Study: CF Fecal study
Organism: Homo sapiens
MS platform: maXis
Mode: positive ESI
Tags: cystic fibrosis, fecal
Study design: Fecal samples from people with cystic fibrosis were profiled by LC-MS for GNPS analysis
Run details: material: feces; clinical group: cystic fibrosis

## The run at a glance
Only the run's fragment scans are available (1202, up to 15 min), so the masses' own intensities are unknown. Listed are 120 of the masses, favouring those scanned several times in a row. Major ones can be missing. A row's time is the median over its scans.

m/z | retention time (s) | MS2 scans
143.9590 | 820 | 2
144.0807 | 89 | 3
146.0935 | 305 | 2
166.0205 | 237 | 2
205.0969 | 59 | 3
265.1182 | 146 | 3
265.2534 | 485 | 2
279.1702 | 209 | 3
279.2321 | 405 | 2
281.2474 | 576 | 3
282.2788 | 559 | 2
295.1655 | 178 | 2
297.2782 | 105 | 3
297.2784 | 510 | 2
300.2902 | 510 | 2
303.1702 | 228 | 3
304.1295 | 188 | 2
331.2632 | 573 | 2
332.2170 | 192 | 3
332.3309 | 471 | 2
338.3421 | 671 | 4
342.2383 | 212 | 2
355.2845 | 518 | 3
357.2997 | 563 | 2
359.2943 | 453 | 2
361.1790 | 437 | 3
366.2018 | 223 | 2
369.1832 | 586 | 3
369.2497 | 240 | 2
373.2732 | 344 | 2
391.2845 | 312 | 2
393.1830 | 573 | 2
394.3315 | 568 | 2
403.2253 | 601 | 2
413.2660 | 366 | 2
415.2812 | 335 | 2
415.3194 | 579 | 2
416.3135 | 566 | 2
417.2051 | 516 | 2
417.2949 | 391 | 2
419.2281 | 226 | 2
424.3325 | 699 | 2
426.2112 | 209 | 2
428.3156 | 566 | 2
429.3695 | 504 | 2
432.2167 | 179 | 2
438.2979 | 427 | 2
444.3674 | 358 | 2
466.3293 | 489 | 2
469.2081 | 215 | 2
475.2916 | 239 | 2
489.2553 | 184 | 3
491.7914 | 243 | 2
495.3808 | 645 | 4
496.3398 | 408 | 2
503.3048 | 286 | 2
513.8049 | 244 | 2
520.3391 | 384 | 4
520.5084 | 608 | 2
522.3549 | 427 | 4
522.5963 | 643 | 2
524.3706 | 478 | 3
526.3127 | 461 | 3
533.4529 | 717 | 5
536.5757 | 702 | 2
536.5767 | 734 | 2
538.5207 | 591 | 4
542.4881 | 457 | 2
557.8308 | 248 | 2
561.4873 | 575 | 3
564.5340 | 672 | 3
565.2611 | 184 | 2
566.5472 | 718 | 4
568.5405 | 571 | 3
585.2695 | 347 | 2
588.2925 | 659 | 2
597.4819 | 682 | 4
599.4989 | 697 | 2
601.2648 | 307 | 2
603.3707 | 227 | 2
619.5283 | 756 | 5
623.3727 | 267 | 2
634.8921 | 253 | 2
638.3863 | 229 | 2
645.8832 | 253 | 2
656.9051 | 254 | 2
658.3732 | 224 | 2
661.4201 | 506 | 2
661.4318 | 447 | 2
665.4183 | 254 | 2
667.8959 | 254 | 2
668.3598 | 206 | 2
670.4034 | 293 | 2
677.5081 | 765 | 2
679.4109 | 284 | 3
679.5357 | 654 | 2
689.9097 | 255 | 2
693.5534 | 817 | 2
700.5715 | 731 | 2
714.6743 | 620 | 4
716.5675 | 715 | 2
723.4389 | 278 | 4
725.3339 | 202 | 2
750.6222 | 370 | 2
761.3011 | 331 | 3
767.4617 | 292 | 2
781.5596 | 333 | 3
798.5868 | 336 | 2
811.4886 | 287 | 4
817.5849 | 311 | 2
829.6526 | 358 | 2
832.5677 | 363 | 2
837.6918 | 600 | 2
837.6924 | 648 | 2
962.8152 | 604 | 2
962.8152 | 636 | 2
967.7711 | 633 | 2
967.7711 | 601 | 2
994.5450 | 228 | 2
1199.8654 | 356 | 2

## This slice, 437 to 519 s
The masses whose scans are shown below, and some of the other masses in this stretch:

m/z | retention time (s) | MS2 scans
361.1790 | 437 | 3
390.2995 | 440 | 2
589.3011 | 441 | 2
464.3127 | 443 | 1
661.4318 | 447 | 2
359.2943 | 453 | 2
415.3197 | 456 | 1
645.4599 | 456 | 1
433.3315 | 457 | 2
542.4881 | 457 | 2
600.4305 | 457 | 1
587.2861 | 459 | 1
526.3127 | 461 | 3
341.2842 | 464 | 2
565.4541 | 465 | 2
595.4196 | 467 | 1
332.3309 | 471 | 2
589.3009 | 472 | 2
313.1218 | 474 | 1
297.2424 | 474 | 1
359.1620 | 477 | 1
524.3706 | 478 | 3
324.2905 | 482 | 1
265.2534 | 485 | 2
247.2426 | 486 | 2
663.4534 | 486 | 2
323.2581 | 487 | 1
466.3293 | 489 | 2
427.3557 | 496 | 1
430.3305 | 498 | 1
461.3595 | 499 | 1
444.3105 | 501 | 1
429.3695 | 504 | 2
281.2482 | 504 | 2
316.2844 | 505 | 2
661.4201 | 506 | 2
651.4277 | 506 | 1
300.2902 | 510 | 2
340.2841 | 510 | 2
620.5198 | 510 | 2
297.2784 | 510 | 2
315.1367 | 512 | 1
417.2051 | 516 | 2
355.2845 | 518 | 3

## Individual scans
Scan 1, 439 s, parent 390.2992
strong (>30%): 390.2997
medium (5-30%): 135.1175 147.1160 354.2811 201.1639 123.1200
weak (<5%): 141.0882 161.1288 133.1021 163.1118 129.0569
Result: Ion formula probably C24H40NO3+. Likely class: Steroids and steroid derivatives.
Peak formulas, by exact mass:
129.0569 C9H7N+•
133.1021 C10H13+
135.1175 C10H15+
147.1160 C11H15+
163.1118 C11H15O+
201.1639 C15H21+
354.2811 C24H36NO+ (2 H2O lost)
390.2997 precursor

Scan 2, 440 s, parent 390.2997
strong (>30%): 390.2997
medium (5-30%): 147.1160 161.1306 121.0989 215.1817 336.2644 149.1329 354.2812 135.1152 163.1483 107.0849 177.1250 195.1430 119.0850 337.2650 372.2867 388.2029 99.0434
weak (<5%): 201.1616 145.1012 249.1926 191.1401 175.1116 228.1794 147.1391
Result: The ion is C24H40NO3+.

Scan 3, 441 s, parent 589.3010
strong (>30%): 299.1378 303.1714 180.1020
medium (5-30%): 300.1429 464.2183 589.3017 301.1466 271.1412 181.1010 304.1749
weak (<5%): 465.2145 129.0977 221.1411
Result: [M+H]+ of C33H40N4O6; a weak lead is C=CC1=C(C)C(Cc2[nH]c(Cc3[nH]c(C=C4NC(=O)C(C)=C4CC)c(C)c3CCC(=O)O)c(CCC(=O)O)c2C)NC1=O or something close to it. Likely class: Tetrapyrroles and derivatives.
Peak formulas, by exact mass:
180.1020 C10H14NO2+
181.1010 C14H13+
299.1378 C17H19N2O3+
303.1714 C17H23N2O3+
464.2183 C26H30N3O5+
589.3017 precursor

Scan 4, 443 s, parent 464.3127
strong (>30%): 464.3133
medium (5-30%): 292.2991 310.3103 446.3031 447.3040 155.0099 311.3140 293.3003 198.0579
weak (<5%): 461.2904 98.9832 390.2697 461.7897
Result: Tentative: LPE O-18:2 (C23H46NO6P, [M+H]+). Class: ether lysophosphatidylethanolamine.
Peak formulas, by exact mass:
155.0099 C3H8O5P+
292.2991 C20H38N+
310.3103 C20H40NO+
446.3031 C23H45NO5P+ (H2O lost)
464.3133 precursor

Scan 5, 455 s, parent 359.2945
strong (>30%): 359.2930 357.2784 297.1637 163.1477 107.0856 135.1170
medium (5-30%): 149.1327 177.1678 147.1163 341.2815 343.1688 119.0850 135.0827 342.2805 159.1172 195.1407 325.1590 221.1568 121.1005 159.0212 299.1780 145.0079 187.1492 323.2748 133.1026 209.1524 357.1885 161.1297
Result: The ion is C24H39O2+.

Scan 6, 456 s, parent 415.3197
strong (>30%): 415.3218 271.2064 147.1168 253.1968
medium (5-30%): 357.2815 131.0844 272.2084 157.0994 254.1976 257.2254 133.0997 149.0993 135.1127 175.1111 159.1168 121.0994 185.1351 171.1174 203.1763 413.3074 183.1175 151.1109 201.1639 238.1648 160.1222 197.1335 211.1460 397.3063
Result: Ion formula probably C27H43O3+. This ion alone may not settle the call.

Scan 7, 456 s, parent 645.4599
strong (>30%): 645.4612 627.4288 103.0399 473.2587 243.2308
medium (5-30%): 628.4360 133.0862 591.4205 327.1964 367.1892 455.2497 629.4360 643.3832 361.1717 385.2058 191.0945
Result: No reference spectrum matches. Tentative formulas, best first: C41H61N2O4+ 0.25. Precursor loses NH3 to 628.4360. Small ions: 133.0862 C6H13O3+, 103.0399 C4H7O3+. Possible markers: 133.0862 (polyethylene glycol unit).

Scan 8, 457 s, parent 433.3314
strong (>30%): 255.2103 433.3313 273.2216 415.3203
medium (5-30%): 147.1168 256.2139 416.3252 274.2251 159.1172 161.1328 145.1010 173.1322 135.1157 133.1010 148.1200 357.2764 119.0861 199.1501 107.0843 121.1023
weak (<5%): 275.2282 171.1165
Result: The ion is C27H45O4+.
Peak formulas, by exact mass:
119.0861 C9H11+
133.1010 C10H13+
145.1010 C11H13+
147.1168 C11H15+
159.1172 C12H15+
161.1328 C12H17+
171.1165 C13H15+
173.1322 C13H17+
255.2103 C19H27+
273.2216 C19H29O+
357.2764 C24H37O2+ (C3H8O2 lost)
415.3203 C27H43O3+ (H2O lost)
433.3313 precursor

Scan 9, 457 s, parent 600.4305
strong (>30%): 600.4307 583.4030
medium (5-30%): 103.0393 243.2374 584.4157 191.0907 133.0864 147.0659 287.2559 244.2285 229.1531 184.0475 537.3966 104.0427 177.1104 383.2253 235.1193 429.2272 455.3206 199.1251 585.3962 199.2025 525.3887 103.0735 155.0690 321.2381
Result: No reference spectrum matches. No confident formula. Precursor loses NH3 to 583.4030. Small ions: 133.0864 C6H13O3+, 103.0393 C4H7O3+. Possible markers: 133.0864 (polyethylene glycol unit).

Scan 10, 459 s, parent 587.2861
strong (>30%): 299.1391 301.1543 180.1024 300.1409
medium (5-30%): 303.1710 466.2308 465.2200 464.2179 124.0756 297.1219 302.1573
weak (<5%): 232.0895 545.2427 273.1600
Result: Likely formula C33H38N4O6 ([M+H]+, ion C33H39N4O6+). Likely class: Tetrapyrroles and derivatives.
Candidates for C33H38N4O6 [M+H]+, with the chance of each:
C=CC1=C(C)C(=Cc2[nH]c(Cc3[nH]c(CC4NC(=O)C(C)=C4C=C)c(C)c3CCC(=O)O)c(CCC(=O)O)c2C)NC1=O, p=44%
something else, p=56%
Peak formulas, by exact mass:
124.0756 C7H10NO+
180.1024 C10H14NO2+
273.1600 C16H21N2O2+
297.1219 C17H17N2O3+
299.1391 C17H19N2O3+
301.1543 C17H21N2O3+
303.1710 C17H23N2O3+
464.2179 C26H30N3O5+
466.2308 C26H32N3O5+
545.2427 C30H33N4O6+ (C3H6 lost)

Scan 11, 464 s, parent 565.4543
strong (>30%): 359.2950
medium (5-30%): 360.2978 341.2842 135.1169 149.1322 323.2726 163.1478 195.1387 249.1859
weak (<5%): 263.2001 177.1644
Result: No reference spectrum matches. No confident formula. Small ions: 163.1478 C12H19+, 149.1322 C11H17+, 135.1169 C10H15+.

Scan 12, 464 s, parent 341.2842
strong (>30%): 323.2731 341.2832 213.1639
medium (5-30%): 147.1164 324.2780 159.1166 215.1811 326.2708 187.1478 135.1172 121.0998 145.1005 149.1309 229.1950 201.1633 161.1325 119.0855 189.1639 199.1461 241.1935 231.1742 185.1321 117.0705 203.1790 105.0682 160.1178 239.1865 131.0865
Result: The ion is C24H37O+. Likely class: Steroids and steroid derivatives.
Peak formulas, by exact mass:
117.0705 C9H9+
119.0855 C9H11+
135.1172 C10H15+
145.1005 C11H13+
147.1164 C11H15+
159.1166 C12H15+
161.1325 C12H17+
185.1321 C14H17+
187.1478 C14H19+
189.1639 C14H21+
201.1633 C15H21+
203.1790 C15H23+
213.1639 C16H21+
229.1950 C17H25+
231.1742 C16H23O+
241.1935 C18H25+
323.2731 C24H35+ (H2O lost)
341.2832 precursor

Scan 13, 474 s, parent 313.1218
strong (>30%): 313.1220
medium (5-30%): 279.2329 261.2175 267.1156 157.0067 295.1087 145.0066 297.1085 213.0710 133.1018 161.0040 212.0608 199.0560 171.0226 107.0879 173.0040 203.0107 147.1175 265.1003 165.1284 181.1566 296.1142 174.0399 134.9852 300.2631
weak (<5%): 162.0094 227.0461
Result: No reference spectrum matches. No confident formula. Precursor loses CH2O2 to 267.1156. Small ions: 165.1284 C11H17O+, 147.1175 C11H15+, 133.1018 C10H13+.

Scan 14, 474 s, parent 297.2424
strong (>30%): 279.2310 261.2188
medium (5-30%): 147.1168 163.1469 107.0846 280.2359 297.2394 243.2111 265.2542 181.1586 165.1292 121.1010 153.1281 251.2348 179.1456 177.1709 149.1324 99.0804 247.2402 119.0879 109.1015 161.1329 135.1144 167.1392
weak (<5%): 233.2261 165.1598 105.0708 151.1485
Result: Likely formula C18H32O3 ([M+H]+, ion C18H33O3+). Likely class: Fatty Acyls.
Peak formulas, by exact mass:
99.0804 C6H11O+
105.0708 C8H9+
107.0846 C8H11+
109.1015 C8H13+
121.1010 C9H13+
147.1168 C11H15+
149.1324 C11H17+
151.1485 C11H19+
153.1281 C10H17O+
161.1329 C12H17+
181.1586 C12H21O+
233.2261 C17H29+ (CH2O2 + H2O lost)
243.2111 C18H27+ (3 H2O lost)
279.2310 C18H31O2+ (H2O lost)
297.2394 precursor

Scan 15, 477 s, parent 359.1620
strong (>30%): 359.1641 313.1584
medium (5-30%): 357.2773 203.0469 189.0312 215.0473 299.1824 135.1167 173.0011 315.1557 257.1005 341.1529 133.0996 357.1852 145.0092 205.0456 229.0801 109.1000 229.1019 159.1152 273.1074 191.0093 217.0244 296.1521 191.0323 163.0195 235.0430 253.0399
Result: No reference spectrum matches. No confident formula. Precursor loses H2O to 341.1529. Small ions: 135.1167 C10H15+.

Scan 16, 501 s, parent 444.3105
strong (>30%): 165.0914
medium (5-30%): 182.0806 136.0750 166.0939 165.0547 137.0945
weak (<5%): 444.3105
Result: Tentatively the lipid FA 18:2 amide of tyrosine (C27H41NO4, [M+H]+).
Peak formulas, by exact mass:
136.0750 C8H10NO+
165.0547 C9H9O3+
165.0914 C10H13O2+
182.0806 C9H12NO3+
444.3105 precursor

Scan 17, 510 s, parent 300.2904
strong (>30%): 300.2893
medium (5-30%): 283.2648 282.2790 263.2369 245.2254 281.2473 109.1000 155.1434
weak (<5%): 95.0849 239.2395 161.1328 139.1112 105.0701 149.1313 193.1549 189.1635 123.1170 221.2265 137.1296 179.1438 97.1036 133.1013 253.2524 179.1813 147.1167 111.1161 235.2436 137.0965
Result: The ion is C18H38NO2+.

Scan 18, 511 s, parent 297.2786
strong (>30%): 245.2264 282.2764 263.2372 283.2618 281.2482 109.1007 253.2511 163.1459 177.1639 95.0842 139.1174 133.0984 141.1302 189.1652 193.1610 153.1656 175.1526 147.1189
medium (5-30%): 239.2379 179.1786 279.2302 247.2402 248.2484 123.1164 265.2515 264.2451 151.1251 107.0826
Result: Ion formula probably C19H37O2+.

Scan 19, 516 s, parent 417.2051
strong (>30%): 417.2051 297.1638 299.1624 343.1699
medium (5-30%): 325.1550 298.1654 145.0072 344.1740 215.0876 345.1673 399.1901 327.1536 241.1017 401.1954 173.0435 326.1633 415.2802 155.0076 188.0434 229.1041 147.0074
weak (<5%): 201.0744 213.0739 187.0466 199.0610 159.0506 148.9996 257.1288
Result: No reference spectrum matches. Tentative formulas, best first: C19H33N2O6S+ 0.15.

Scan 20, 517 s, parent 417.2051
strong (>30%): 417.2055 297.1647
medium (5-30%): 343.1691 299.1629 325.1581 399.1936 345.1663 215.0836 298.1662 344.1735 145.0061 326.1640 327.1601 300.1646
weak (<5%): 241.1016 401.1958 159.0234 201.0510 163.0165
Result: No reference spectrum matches. Tentative formulas, best first: C19H33N2O6S+ 0.32. Precursor loses H2O to 399.1936.

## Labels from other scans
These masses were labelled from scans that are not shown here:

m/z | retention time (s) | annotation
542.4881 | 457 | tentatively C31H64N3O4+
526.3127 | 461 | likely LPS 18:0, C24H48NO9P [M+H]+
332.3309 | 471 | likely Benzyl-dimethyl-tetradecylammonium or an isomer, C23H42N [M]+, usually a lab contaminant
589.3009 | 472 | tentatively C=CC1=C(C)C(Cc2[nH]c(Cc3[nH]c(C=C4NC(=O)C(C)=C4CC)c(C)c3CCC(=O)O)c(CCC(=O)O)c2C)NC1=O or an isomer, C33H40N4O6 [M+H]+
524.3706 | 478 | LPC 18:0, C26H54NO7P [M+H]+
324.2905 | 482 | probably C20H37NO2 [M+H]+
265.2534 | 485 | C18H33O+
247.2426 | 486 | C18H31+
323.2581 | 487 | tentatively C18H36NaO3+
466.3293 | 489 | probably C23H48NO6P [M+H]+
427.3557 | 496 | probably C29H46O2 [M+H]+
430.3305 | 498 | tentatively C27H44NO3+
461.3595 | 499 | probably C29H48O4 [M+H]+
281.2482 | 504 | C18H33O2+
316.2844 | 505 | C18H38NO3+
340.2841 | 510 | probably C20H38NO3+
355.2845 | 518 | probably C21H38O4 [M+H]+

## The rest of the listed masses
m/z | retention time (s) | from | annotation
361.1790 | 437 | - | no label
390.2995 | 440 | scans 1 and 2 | tentatively C24H40NO3+
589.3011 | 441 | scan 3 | tentatively C=CC1=C(C)C(Cc2[nH]c(Cc3[nH]c(C=C4NC(=O)C(C)=C4CC)c(C)c3CCC(=O)O)c(CCC(=O)O)c2C)NC1=O or an isomer, C33H40N4O6 [M+H]+
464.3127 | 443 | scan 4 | tentatively LPE O-18:2 or an isomer, C23H46NO6P [M+H]+
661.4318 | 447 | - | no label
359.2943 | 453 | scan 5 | probably C24H39O2+
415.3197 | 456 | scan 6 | tentatively C27H43O3+
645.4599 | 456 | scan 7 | no label
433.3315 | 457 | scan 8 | C27H45O4+
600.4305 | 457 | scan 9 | no label
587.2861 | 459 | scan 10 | probably C33H38N4O6 [M+H]+
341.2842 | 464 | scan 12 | C24H37O+
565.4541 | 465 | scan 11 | no label
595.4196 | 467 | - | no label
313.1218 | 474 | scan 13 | no label
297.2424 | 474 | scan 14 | probably C18H32O3 [M+H]+
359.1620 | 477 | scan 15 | no label
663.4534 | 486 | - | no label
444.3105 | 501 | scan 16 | tentatively FA 18:2 amide of tyrosine, C27H41NO4 [M+H]+
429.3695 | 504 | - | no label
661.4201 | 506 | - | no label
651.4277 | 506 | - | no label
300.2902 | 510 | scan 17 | probably C18H38NO2+
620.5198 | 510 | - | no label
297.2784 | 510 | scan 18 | tentatively C19H37O2+
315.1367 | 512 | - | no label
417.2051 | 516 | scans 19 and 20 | no label